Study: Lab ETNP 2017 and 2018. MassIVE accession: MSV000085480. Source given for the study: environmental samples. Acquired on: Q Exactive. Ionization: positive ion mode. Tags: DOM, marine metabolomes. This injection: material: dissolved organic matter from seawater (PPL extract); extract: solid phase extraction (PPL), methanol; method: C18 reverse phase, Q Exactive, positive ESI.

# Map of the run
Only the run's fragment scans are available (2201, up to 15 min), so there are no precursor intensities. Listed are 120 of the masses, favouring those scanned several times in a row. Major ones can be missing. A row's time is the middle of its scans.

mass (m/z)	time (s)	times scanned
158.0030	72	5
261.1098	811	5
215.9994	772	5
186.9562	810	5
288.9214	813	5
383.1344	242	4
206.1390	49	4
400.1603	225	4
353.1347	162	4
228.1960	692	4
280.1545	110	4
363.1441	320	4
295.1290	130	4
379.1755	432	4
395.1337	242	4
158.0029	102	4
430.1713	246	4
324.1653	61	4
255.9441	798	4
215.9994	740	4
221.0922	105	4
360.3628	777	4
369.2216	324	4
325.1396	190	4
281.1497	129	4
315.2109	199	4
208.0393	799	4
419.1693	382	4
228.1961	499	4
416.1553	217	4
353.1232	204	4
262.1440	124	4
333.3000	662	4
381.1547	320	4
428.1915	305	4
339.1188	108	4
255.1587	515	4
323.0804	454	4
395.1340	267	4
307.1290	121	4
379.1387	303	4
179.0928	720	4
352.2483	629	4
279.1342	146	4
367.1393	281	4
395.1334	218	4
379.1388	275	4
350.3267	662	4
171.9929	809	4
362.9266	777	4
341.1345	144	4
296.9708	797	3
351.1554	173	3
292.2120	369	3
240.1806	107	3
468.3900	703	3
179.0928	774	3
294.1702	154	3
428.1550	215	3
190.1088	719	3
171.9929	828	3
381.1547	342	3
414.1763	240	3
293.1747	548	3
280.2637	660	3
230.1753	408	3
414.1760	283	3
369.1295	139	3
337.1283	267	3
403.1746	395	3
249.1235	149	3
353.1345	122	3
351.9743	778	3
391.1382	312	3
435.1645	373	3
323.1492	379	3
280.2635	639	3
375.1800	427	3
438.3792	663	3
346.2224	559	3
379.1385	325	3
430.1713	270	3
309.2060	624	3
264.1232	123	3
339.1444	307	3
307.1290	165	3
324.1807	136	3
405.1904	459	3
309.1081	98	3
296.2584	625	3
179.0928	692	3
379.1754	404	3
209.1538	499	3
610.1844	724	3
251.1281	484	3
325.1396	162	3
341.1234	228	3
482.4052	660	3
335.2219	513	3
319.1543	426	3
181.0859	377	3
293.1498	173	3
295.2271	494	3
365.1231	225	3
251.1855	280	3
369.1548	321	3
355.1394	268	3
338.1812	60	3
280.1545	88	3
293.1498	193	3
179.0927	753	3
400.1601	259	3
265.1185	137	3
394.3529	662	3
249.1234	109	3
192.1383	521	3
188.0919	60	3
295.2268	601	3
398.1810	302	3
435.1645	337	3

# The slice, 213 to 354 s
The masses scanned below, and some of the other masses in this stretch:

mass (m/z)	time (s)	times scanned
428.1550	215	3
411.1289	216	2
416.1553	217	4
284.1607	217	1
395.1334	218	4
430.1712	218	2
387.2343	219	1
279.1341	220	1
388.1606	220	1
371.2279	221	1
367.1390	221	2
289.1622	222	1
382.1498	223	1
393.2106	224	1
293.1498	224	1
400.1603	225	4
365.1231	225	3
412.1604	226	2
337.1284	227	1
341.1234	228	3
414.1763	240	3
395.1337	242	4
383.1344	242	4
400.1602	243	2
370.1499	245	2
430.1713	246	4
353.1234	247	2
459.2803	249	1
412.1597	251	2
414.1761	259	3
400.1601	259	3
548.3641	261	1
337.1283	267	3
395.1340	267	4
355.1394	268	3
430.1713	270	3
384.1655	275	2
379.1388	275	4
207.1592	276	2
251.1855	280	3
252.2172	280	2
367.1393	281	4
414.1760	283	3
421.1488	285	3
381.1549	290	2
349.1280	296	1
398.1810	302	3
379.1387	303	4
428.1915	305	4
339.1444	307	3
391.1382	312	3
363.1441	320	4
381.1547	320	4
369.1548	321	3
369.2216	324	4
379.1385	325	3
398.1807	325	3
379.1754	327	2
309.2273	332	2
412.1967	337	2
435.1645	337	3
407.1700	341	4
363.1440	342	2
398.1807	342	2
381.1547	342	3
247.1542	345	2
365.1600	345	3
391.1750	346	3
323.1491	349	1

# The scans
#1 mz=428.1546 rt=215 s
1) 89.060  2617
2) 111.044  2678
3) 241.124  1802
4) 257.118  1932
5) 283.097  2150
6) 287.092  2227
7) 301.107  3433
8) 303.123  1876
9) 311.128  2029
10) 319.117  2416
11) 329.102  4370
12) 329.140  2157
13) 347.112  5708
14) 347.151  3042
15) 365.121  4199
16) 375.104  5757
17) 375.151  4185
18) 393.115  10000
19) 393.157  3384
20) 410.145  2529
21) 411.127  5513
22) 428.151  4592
The ion is C19H26NO10+.
Peak assignments:
  89.060 C4H9O2+
  111.044 C6H7O2+
  257.118 C16H17O3+ (loss of C3H9NO7)
  283.097 C17H15O4+
  287.092 C16H15O5+
  301.107 C17H17O5+
  303.123 C17H19O5+ (loss of C2H7NO5)
  329.102 C18H17O6+
  347.112 C18H19O7+
  410.145 C19H24NO9+ (loss of H2O)
  428.151 precursor

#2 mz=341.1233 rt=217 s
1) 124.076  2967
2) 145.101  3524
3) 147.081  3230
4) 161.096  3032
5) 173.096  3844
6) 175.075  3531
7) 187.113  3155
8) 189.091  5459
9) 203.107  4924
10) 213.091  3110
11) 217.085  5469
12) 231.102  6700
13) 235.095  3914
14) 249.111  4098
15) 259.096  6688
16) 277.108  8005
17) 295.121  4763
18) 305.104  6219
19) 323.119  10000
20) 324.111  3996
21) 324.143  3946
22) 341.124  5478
Ion C16H21O8+, likely [M+H]+ of C16H20O8; structure open.
Peak assignments:
  145.101 C11H13+ (loss of C5H8O8)
  147.081 C10H11O+ (loss of C6H10O7)
  161.096 C11H13O+ (loss of C5H8O7)
  173.096 C12H13O+ (loss of C4H8O7)
  175.075 C11H11O2+ (loss of C5H10O6)
  187.113 C13H15O+ (loss of C3H6O7)
  189.091 C12H13O2+ (loss of C4H8O6)
  203.107 C13H15O2+ (loss of C3H6O6)
  213.091 C14H13O2+
  217.085 C13H13O3+ (loss of C3H8O5)
  231.102 C14H15O3+ (loss of C2H6O5)
  249.111 C14H17O4+ (loss of C2H4O4)
  259.096 C15H15O4+
  277.108 C15H17O5+ (loss of CH2O2 + H2O)
  341.124 precursor

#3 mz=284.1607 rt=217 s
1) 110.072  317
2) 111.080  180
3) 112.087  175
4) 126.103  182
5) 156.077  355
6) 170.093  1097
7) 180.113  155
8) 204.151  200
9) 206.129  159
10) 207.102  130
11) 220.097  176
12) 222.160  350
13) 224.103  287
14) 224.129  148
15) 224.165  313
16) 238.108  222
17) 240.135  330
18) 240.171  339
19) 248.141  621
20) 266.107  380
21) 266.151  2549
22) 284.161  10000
Tentative composition C13H22N3O4+.
Peak assignments:
  110.072 C5H8N3+ (loss of C8H14O4)
  111.080 C7H11O+ (loss of C6H11N3O3)
  112.087 C5H10N3+ (loss of C8H12O4)
  126.103 C6H12N3+ (loss of C7H10O4)
  156.077 C6H10N3O2+ (loss of C7H12O2)
  170.093 C7H12N3O2+ (loss of C6H10O2)
  180.113 C9H14N3O+ (loss of C4H8O3)
  206.129 C11H16N3O+ (loss of C2H6O3)
  207.102 C12H15O3+ (loss of CH7N3O)
  220.097 C12H14NO3+
  222.160 C12H20N3O+ (loss of CH2O3)
  224.103 C10H14N3O3+ (loss of C3H8O)
  224.129 C12H18NO3+ (loss of CH4N2O)
  238.108 C12H16NO4+ (loss of CH6N2)
  240.135 C11H18N3O3+ (loss of C2H4O)
  240.171 C12H22N3O2+ (loss of CO2)
  266.151 C13H20N3O3+ (loss of H2O)
  284.161 precursor

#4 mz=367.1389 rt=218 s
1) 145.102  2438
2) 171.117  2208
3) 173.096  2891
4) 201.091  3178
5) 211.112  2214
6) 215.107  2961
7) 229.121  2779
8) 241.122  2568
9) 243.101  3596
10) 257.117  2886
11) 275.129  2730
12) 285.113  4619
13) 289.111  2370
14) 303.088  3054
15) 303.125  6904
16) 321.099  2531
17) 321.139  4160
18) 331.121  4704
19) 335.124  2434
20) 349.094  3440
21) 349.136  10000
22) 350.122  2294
Small ions: 171.117 C13H15+, 145.102 C11H13+.

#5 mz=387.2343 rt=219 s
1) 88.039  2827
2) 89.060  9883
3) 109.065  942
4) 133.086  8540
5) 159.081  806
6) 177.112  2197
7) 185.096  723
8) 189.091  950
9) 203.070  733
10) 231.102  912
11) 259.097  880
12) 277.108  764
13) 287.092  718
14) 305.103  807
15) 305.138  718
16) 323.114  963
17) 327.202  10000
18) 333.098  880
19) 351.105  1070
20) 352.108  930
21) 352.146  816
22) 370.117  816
Ion C15H35N2O9+, likely [M+NH4]+ of C15H31NO9; structure open.
Peak assignments:
  88.039 C3H6NO2+
  89.060 C4H9O2+
  109.065 C7H9O+
  133.086 C6H13O3+
  159.081 C11H11O+
  177.112 C8H17O4+
  185.096 C13H13O+
  189.091 C12H13O2+
  203.070 C12H11O3+
  327.202 C14H31O8+ (loss of CH4N2O)
Possible structures for C15H31NO9 [M+NH4]+ (probability):
  NC(=O)OCCOCCOCCOCCOCCOCCOCCO (in silico): 20%
  something else: 80%

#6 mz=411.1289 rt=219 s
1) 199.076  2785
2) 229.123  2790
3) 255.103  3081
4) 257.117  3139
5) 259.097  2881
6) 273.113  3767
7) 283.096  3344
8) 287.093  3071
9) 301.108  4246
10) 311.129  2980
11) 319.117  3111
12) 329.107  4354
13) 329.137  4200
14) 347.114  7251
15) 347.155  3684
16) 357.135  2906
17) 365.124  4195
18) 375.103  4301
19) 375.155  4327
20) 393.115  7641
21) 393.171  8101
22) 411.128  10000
The ion is C19H23O10+. A better scan would help confirm this.

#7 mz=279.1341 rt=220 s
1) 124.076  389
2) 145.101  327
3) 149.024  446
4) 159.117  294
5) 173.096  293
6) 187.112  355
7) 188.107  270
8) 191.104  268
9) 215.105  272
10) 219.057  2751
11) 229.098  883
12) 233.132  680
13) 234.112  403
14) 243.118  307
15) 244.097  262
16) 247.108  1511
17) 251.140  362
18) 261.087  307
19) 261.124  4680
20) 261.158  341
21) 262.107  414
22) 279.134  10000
Ion C14H19N2O4+, likely [M+H]+ of C14H18N2O4; structure open. A better scan would help confirm this.
Peak assignments:
  124.076 C7H10NO+ (loss of C7H9NO3)
  145.101 C11H13+ (loss of C3H6N2O4)
  149.024 C8H5O3+ (loss of C6H14N2O)
  159.117 C12H15+ (loss of C2H4N2O4)
  173.096 C12H13O+ (loss of C2H6N2O3)
  187.112 C13H15O+ (loss of CH4N2O3)
  188.107 C12H14NO+ (loss of C2H5NO3)
  229.098 C13H13N2O2+
  234.112 C13H16NO3+ (loss of CH3NO)
  244.097 C14H14NO3+ (loss of H2O + NH3)
  247.108 C13H15N2O3+ (loss of CH4O)
  251.140 C13H19N2O3+ (loss of CO)
  261.124 C14H17N2O3+ (loss of H2O)
  262.107 C14H16NO4+ (loss of NH3)
  279.134 precursor
Possible structures for C14H18N2O4 [M+H]+ (probability):
  alpha-ribazole, Cc1cc2ncn(C3OC(CO)C(O)C3O)c2cc1C: 10%
  something else: 90%

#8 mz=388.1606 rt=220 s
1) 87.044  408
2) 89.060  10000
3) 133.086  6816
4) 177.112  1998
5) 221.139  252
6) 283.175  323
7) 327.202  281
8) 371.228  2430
Ion C17H26NO9+, likely [M+NH4]+ of C17H22O9; structure open.
Peak assignments:
  87.044 C4H7O2+
  89.060 C4H9O2+
  133.086 C6H13O3+
  177.112 C8H17O4+

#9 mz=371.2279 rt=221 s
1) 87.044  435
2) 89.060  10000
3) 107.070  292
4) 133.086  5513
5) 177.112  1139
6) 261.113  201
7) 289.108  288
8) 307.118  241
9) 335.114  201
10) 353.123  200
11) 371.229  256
Octaethylene glycol, OCCOCCOCCOCCOCCOCCOCCOCCO; C16H34O9, [M+H]+. No standard was run. Class: Organooxygen compounds.
Peak assignments:
  87.044 C4H7O2+
  89.060 C4H9O2+ (*CCOCCO)
  133.086 C6H13O3+ (*CCOCCOCCO)
  177.112 C8H17O4+ (*CCOCCOCCOCCO)
  371.229 precursor
Possible structures for C16H34O9 [M+H]+ (probability):
  Octaethylene glycol, OCCOCCOCCOCCOCCOCCOCCOCCO: 91%
  something else: 9%

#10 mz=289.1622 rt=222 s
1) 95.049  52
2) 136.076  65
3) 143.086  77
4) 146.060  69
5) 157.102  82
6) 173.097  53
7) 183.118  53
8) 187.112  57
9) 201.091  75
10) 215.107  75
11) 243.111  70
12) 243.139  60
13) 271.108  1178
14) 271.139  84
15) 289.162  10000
The ion is C12H26NaO6+. Another ion of the same compound would help confirm this.

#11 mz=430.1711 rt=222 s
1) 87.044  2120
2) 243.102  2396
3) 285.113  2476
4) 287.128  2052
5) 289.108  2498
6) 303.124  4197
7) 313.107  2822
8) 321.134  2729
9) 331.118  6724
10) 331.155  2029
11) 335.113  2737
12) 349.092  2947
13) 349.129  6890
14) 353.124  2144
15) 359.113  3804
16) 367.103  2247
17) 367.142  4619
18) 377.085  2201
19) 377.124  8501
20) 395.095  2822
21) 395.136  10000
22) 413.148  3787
Ion C19H28NO10+, likely [M+NH4]+ of C19H24O10; structure open.
Peak assignments:
  87.044 C4H7O2+
  285.113 C17H17O4+
  287.128 C17H19O4+
  289.108 C16H17O5+
  303.124 C17H19O5+
  313.107 C18H17O5+
  321.134 C17H21O6+ (loss of C2H7NO4)
  331.118 C18H19O6+
  335.113 C17H19O7+
  349.092 C17H17O8+
  349.129 C18H21O7+
  359.113 C19H19O7+
  367.103 C17H19O9+
  377.124 C19H21O8+ (loss of 2 H2O + NH3)

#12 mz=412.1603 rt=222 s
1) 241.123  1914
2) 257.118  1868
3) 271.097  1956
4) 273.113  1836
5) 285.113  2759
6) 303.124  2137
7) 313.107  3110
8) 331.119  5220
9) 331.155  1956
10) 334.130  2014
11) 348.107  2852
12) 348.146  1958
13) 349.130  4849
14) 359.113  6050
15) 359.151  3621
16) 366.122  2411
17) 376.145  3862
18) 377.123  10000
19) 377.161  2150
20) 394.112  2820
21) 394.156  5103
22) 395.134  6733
Ion C19H26NO9+, likely [M+NH4]+ of C19H22O9; structure open.
Peak assignments:
  241.123 C16H17O2+ (loss of C3H9NO7)
  257.118 C16H17O3+ (loss of C3H9NO6)
  271.097 C16H15O4+
  285.113 C17H17O4+
  303.124 C17H19O5+ (loss of C2H7NO4)
  313.107 C18H17O5+
  331.119 C18H19O6+
  359.113 C19H19O7+ (loss of 2 H2O + NH3)
  377.123 C19H21O8+ (loss of H2O + NH3)
  395.134 C19H23O9+ (loss of NH3)

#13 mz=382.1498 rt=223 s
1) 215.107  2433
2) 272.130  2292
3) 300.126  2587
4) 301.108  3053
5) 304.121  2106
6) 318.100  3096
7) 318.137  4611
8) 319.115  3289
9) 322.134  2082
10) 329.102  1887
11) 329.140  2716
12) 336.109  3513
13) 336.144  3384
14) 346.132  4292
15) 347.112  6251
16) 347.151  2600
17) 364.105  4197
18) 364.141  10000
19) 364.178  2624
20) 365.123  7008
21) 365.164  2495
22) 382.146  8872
Tentative composition C18H24NO8+. A better scan would help confirm this.

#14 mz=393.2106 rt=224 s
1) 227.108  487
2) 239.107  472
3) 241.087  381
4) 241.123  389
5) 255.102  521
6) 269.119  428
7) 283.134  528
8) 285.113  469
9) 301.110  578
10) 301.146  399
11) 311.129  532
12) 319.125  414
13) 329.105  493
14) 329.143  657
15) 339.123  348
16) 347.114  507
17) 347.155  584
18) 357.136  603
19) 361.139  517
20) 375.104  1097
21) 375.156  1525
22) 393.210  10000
Comes out with scan 9, and together they fit one molecule, C16H34O9, as [M+H]+ there and [M+Na]+ here. So this ion is probably C16H34NaO9+.

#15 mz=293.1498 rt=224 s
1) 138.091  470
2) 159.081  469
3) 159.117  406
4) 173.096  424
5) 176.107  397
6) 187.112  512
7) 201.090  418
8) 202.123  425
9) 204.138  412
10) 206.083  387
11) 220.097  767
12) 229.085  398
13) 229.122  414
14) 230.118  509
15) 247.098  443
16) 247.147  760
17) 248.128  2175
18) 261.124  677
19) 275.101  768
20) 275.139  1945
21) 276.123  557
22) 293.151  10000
Ion C15H21N2O4+, likely [M+H]+ of C15H20N2O4; structure open.
Peak assignments:
  138.091 C8H12NO+ (loss of C7H9NO3)
  159.081 C11H11O+ (loss of C4H10N2O3)
  159.117 C12H15+ (loss of C3H6N2O4)
  173.096 C12H13O+ (loss of C3H8N2O3)
  176.107 C11H14NO+ (loss of C4H7NO3)
  187.112 C13H15O+ (loss of C2H6N2O3)
  202.123 C13H16NO+ (loss of C2H5NO3)
  204.138 C13H18NO+ (loss of C2H3NO3)
  220.097 C12H14NO3+ (loss of C3H7NO)
  230.118 C14H16NO2+ (loss of CH5NO2)
  248.128 C14H18NO3+ (loss of CH3NO)
  261.124 C14H17N2O3+ (loss of CH4O)
  275.139 C15H19N2O3+ (loss of H2O)
  276.123 C15H18NO4+ (loss of NH3)
  293.151 precursor
Possible structures for C15H20N2O4 [M+H]+ (probability):
  Bripiodionen, CC(C)C1OC(=C2C(=O)C(CC(N)=O)N=C2O)C=CC1C: 6%
  Epiderstatin, CC1CC(C)C(O)=NC1=CC(=O)CC1CC(=O)N=C(O)C1: 5%
  something else: 89%

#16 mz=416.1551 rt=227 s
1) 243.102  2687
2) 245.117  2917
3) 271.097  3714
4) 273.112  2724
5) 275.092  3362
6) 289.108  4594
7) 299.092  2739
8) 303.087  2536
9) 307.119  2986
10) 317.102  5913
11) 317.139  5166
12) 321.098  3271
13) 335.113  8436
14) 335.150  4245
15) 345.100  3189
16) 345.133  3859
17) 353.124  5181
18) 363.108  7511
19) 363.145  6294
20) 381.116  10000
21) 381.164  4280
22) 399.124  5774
Ion C18H26NO10+, likely [M+NH4]+ of C18H22O10; structure open.
Peak assignments:
  243.102 C15H15O3+
  245.117 C15H17O3+ (loss of C3H9NO7)
  271.097 C16H15O4+
  273.112 C16H17O4+
  275.092 C15H15O5+
  289.108 C16H17O5+
  299.092 C17H15O5+
  303.087 C16H15O6+
  307.119 C16H19O6+ (loss of C2H7NO4)
  317.102 C17H17O6+
  321.098 C16H17O7+
  335.113 C17H19O7+
  353.124 C17H21O8+ (loss of CH5NO2)
  363.108 C18H19O8+ (loss of 2 H2O + NH3)

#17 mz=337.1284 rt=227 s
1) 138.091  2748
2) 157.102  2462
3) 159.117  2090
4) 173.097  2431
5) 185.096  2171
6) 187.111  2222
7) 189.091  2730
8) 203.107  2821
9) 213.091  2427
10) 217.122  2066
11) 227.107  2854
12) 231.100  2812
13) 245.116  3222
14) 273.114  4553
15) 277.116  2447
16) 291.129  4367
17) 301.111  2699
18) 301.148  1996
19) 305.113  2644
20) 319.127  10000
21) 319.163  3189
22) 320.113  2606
Small ions: 159.117 C12H15+, 157.102 C12H13+, 138.091 C8H12NO+.

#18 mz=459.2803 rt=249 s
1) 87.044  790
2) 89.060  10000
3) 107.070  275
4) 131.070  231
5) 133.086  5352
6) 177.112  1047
The ion is C20H43O11+. Class: Organooxygen compounds.
Peak assignments:
  87.044 C4H7O2+
  89.060 C4H9O2+
  133.086 C6H13O3+
  177.112 C8H17O4+

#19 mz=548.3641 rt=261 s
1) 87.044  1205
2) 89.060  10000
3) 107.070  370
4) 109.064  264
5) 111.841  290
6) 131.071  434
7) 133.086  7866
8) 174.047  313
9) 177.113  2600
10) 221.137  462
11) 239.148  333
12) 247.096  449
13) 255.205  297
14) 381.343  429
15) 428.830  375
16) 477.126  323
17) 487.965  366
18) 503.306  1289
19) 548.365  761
Ion C24H54NO12+, likely [M+NH4]+ of C24H50O12; structure open.
Peak assignments:
  87.044 C4H7O2+
  89.060 C4H9O2+
  131.071 C6H11O3+
  133.086 C6H13O3+
  177.113 C8H17O4+
  221.137 C10H21O5+
  503.306 C22H47O12+ (loss of C2H7N)
  548.365 precursor
Possible structures for C24H50O12 [M+NH4]+ (probability):
  CCOCCOCCOCCOCCOCCOCCOCCOCCOCCOCCOCCO (in silico): 13%
  something else: 87%

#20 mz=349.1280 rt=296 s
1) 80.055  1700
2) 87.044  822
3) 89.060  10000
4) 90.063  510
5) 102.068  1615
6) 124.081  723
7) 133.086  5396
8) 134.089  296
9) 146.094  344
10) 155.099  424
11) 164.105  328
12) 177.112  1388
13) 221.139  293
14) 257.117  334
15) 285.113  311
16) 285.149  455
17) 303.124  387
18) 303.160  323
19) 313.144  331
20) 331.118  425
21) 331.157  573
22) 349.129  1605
Tentative composition C18H21O7+. Possibly formed in the source.
Peak assignments:
  87.044 C4H7O2+
  89.060 C4H9O2+
  133.086 C6H13O3+
  331.118 C18H19O6+ (loss of H2O)
  349.129 precursor

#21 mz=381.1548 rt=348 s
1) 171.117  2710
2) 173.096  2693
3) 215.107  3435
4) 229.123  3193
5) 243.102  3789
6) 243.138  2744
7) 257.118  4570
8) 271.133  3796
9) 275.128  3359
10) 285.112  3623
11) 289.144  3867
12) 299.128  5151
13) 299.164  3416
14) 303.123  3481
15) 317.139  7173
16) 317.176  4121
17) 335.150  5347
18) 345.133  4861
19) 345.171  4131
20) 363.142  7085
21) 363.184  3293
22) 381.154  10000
Ion C19H25O8+, likely [M+H]+ of C19H24O8; structure open.
Peak assignments:
  171.117 C13H15+
  173.096 C12H13O+
  215.107 C14H15O2+ (loss of C5H10O6)
  229.123 C15H17O2+ (loss of C4H8O6)
  243.102 C15H15O3+ (loss of C4H10O5)
  243.138 C16H19O2+ (loss of C3H6O6)
  257.118 C16H17O3+ (loss of C3H8O5)
  271.133 C17H19O3+ (loss of C2H6O5)
  275.128 C16H19O4+ (loss of C3H6O4)
  285.112 C17H17O4+
  289.144 C17H21O4+ (loss of C2H4O4)
  299.128 C18H19O4+
  303.123 C17H19O5+ (loss of C2H6O3)
  317.139 C18H21O5+ (loss of CH2O2 + H2O)
  335.150 C18H23O6+ (loss of CH2O2)
  345.133 C19H21O6+ (loss of 2 H2O)
  381.154 precursor

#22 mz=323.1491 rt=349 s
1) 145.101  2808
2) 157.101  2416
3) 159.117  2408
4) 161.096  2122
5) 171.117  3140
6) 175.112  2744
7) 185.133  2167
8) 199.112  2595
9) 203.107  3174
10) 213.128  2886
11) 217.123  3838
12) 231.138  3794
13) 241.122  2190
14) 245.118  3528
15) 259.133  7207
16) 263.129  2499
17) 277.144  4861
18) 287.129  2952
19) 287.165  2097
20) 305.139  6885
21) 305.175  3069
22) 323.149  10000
Ion C17H23O6+, likely [M+H]+ of C17H22O6; structure open.
Peak assignments:
  145.101 C11H13+ (loss of C6H10O6)
  157.101 C12H13+ (loss of C5H10O6)
  159.117 C12H15+ (loss of C5H8O6)
  161.096 C11H13O+ (loss of C6H10O5)
  171.117 C13H15+ (loss of C4H8O6)
  175.112 C12H15O+ (loss of C5H8O5)
  185.133 C14H17+ (loss of C3H6O6)
  199.112 C14H15O+ (loss of C3H8O5)
  203.107 C13H15O2+ (loss of C4H8O4)
  213.128 C15H17O+ (loss of C2H6O5)
  217.123 C14H17O2+ (loss of C3H6O4)
  231.138 C15H19O2+ (loss of C2H4O4)
  241.122 C16H17O2+
  245.118 C15H17O3+ (loss of C2H6O3)
  259.133 C16H19O3+ (loss of CH2O2 + H2O)
  263.129 C15H19O4+ (loss of C2H4O2)
  277.144 C16H21O4+ (loss of CH2O2)
  287.129 C17H19O4+ (loss of 2 H2O)
  305.139 C17H21O5+ (loss of H2O)
  323.149 precursor

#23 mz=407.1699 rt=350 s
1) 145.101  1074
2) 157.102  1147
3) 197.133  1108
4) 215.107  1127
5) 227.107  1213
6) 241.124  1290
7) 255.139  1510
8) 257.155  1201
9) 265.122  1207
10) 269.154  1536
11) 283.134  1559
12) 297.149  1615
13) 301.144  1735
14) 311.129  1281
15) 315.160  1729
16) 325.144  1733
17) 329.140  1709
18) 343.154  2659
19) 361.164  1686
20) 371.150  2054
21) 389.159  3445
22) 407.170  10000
Ion C21H27O8+, likely [M+H]+ of C21H26O8; structure open.
Peak assignments:
  145.101 C11H13+
  157.102 C12H13+
  197.133 C15H17+
  215.107 C14H15O2+ (loss of C7H12O6)
  227.107 C15H15O2+ (loss of C6H12O6)
  257.155 C17H21O2+ (loss of C4H6O6)
  265.122 C18H17O2+
  269.154 C18H21O2+ (loss of C3H6O6)
  283.134 C18H19O3+ (loss of C3H8O5)
  297.149 C19H21O3+ (loss of C2H6O5)
  301.144 C18H21O4+ (loss of C3H6O4)
  311.129 C19H19O4+
  315.160 C19H23O4+ (loss of C2H4O4)
  325.144 C20H21O4+
  343.154 C20H23O5+ (loss of CH2O2 + H2O)
  361.164 C20H25O6+ (loss of CH2O2)
  371.150 C21H23O6+ (loss of 2 H2O)
  389.159 C21H25O7+ (loss of H2O)
  407.170 precursor

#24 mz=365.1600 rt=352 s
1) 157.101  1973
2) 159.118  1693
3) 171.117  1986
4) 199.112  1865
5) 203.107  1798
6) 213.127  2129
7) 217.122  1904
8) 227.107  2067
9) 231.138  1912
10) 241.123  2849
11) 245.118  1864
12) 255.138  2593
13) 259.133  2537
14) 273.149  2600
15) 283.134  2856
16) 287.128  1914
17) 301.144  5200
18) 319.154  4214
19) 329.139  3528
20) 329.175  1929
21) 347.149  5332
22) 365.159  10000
Ion C19H25O7+, likely [M+H]+ of C19H24O7; structure open.
Peak assignments:
  157.101 C12H13+
  159.118 C12H15+
  171.117 C13H15+ (loss of C6H10O7)
  199.112 C14H15O+ (loss of C5H10O6)
  203.107 C13H15O2+ (loss of C6H10O5)
  213.127 C15H17O+ (loss of C4H8O6)
  217.122 C14H17O2+ (loss of C5H8O5)
  227.107 C15H15O2+ (loss of C4H10O5)
  231.138 C15H19O2+ (loss of C4H6O5)
  241.123 C16H17O2+ (loss of C3H8O5)
  245.118 C15H17O3+ (loss of C4H8O4)
  255.138 C17H19O2+ (loss of C2H6O5)
  259.133 C16H19O3+ (loss of C3H6O4)
  273.149 C17H21O3+ (loss of C2H4O4)
  283.134 C18H19O3+
  287.128 C17H19O4+ (loss of C2H6O3)
  301.144 C18H21O4+ (loss of CH2O2 + H2O)
  319.154 C18H23O5+ (loss of CH2O2)
  329.139 C19H21O5+ (loss of 2 H2O)
  347.149 C19H23O6+ (loss of H2O)
  365.159 precursor

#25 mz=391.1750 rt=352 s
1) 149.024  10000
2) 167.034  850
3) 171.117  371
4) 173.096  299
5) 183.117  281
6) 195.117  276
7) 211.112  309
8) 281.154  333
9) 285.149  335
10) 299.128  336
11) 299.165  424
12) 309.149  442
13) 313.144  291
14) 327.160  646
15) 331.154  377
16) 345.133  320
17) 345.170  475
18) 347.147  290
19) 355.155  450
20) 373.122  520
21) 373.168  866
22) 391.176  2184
The ion is C21H27O7+.
Peak assignments:
  149.024 C8H5O3+
  167.034 C8H7O4+
  299.165 C19H23O3+ (loss of C2H4O4)
  309.149 C20H21O3+
  327.160 C20H23O4+ (loss of CH2O2 + H2O)
  345.170 C20H25O5+ (loss of CH2O2)
  355.155 C21H23O5+ (loss of 2 H2O)
  391.176 precursor

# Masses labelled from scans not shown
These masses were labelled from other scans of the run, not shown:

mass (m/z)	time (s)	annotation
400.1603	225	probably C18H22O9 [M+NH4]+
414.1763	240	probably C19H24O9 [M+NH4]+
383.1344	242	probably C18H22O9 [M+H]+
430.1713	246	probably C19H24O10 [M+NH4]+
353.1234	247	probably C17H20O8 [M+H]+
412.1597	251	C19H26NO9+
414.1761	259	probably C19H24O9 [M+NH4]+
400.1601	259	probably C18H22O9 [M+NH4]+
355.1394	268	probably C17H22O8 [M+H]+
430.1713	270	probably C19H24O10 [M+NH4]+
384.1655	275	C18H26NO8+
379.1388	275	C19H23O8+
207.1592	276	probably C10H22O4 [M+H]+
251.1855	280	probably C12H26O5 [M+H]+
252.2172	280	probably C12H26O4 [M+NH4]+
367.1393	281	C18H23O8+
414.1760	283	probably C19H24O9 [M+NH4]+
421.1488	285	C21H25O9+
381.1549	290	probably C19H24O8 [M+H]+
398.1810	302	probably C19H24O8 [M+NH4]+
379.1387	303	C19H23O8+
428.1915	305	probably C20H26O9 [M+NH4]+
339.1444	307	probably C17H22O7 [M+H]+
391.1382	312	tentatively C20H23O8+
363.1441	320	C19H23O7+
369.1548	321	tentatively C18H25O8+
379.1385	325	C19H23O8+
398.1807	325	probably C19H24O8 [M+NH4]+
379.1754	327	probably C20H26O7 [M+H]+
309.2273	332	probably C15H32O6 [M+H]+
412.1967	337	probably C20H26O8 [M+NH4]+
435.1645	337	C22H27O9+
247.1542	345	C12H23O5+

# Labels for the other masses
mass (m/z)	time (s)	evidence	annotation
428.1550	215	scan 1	C19H26NO10+
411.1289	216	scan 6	probably C19H23O10+
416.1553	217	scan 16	probably C18H22O10 [M+NH4]+
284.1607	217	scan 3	tentatively C13H22N3O4+
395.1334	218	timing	probably [M+H-H2O]+ of the molecule that gives 430.1712 (C19H24O10)
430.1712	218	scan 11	probably C19H24O10 [M+NH4]+
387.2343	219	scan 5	probably C15H31NO9 [M+NH4]+
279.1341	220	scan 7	probably C14H18N2O4 [M+H]+
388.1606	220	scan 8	probably C17H22O9 [M+NH4]+
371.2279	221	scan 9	Octaethylene glycol, C16H34O9 [M+H]+, usually a lab contaminant
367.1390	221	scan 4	not assigned
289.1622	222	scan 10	probably C12H26NaO6+
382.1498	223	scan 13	tentatively C18H24NO8+
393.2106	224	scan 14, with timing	probably [M+Na]+ of the molecule that gives 371.2279 (Octaethylene glycol), usually a lab contaminant
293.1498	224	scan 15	probably C15H20N2O4 [M+H]+
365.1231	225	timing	probably [M+H-H2O]+ of the molecule that gives 400.1603 (C18H22O9)
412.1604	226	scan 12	probably C19H22O9 [M+NH4]+
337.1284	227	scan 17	not assigned
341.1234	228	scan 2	probably C16H20O8 [M+H]+
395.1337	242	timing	probably [M+H-H2O]+ of the molecule that gives 430.1713 (C19H24O10)
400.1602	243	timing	probably [M+NH4]+ of the molecule that gives 383.1344 (C18H22O9)
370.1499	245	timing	probably [M+NH4]+ of the molecule that gives 353.1234 (C17H20O8)
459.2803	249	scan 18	C20H43O11+, in a PEG-type series, so probably a contaminant
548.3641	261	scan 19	probably C24H50O12 [M+NH4]+, in a PEG-type series, so probably a contaminant
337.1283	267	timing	probably [M+H-H2O]+ of the molecule that gives 355.1394 (C17H22O8)
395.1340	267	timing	probably [M+H-H2O]+ of the molecule that gives 430.1713 (C19H24O10)
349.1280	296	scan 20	tentatively C18H21O7+
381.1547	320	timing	probably [M+H]+ of the molecule that gives 398.1807 (C19H24O8)
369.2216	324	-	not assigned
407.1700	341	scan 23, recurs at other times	probably C21H26O8 [M+H]+ (perhaps background, or a peak's tail)
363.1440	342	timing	probably [M+H-H2O]+ of the molecule that gives 381.1547 (C19H24O8)
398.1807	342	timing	probably [M+NH4]+ of the molecule that gives 381.1547 (C19H24O8)
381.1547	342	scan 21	probably C19H24O8 [M+H]+
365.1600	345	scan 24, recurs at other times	probably C19H24O7 [M+H]+ (perhaps background, or a peak's tail)
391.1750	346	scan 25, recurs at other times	C21H27O7+ (perhaps background, or a peak's tail)
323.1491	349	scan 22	probably C17H22O6 [M+H]+

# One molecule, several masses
- At 218 s, 2 masses probably come from one molecule, C19H24O10: 430.1712 [M+NH4]+ and 395.1334 [M+H-H2O]+.
- At 221 s, 2 masses probably come from one molecule, Octaethylene glycol (C16H34O9), usually a lab contaminant: 371.2279 [M+H]+ and 393.2106 [M+Na]+.
- At 225 s, 2 masses probably come from one molecule, C18H22O9: 400.1603 [M+NH4]+ and 365.1231 [M+H-H2O]+.
- At 242 s, 2 masses probably come from one molecule, C18H22O9: 383.1344 [M+H]+ and 400.1602 [M+NH4]+.
- At 246 s, 2 masses probably come from one molecule, C19H24O10: 430.1713 [M+NH4]+ and 395.1337 [M+H-H2O]+.
- At 247 s, 2 masses probably come from one molecule, C17H20O8: 353.1234 [M+H]+ and 370.1499 [M+NH4]+.
- At 268 s, 2 masses probably come from one molecule, C17H22O8: 355.1394 [M+H]+ and 337.1283 [M+H-H2O]+.
- At 270 s, 2 masses probably come from one molecule, C19H24O10: 430.1713 [M+NH4]+ and 395.1340 [M+H-H2O]+.
- At 325 s, 2 masses probably come from one molecule, C19H24O8: 398.1807 [M+NH4]+ and 381.1547 [M+H]+.
- At 342 s, 3 masses probably come from one molecule, C19H24O8: 381.1547 [M+H]+, 398.1807 [M+NH4]+ and 363.1440 [M+H-H2O]+.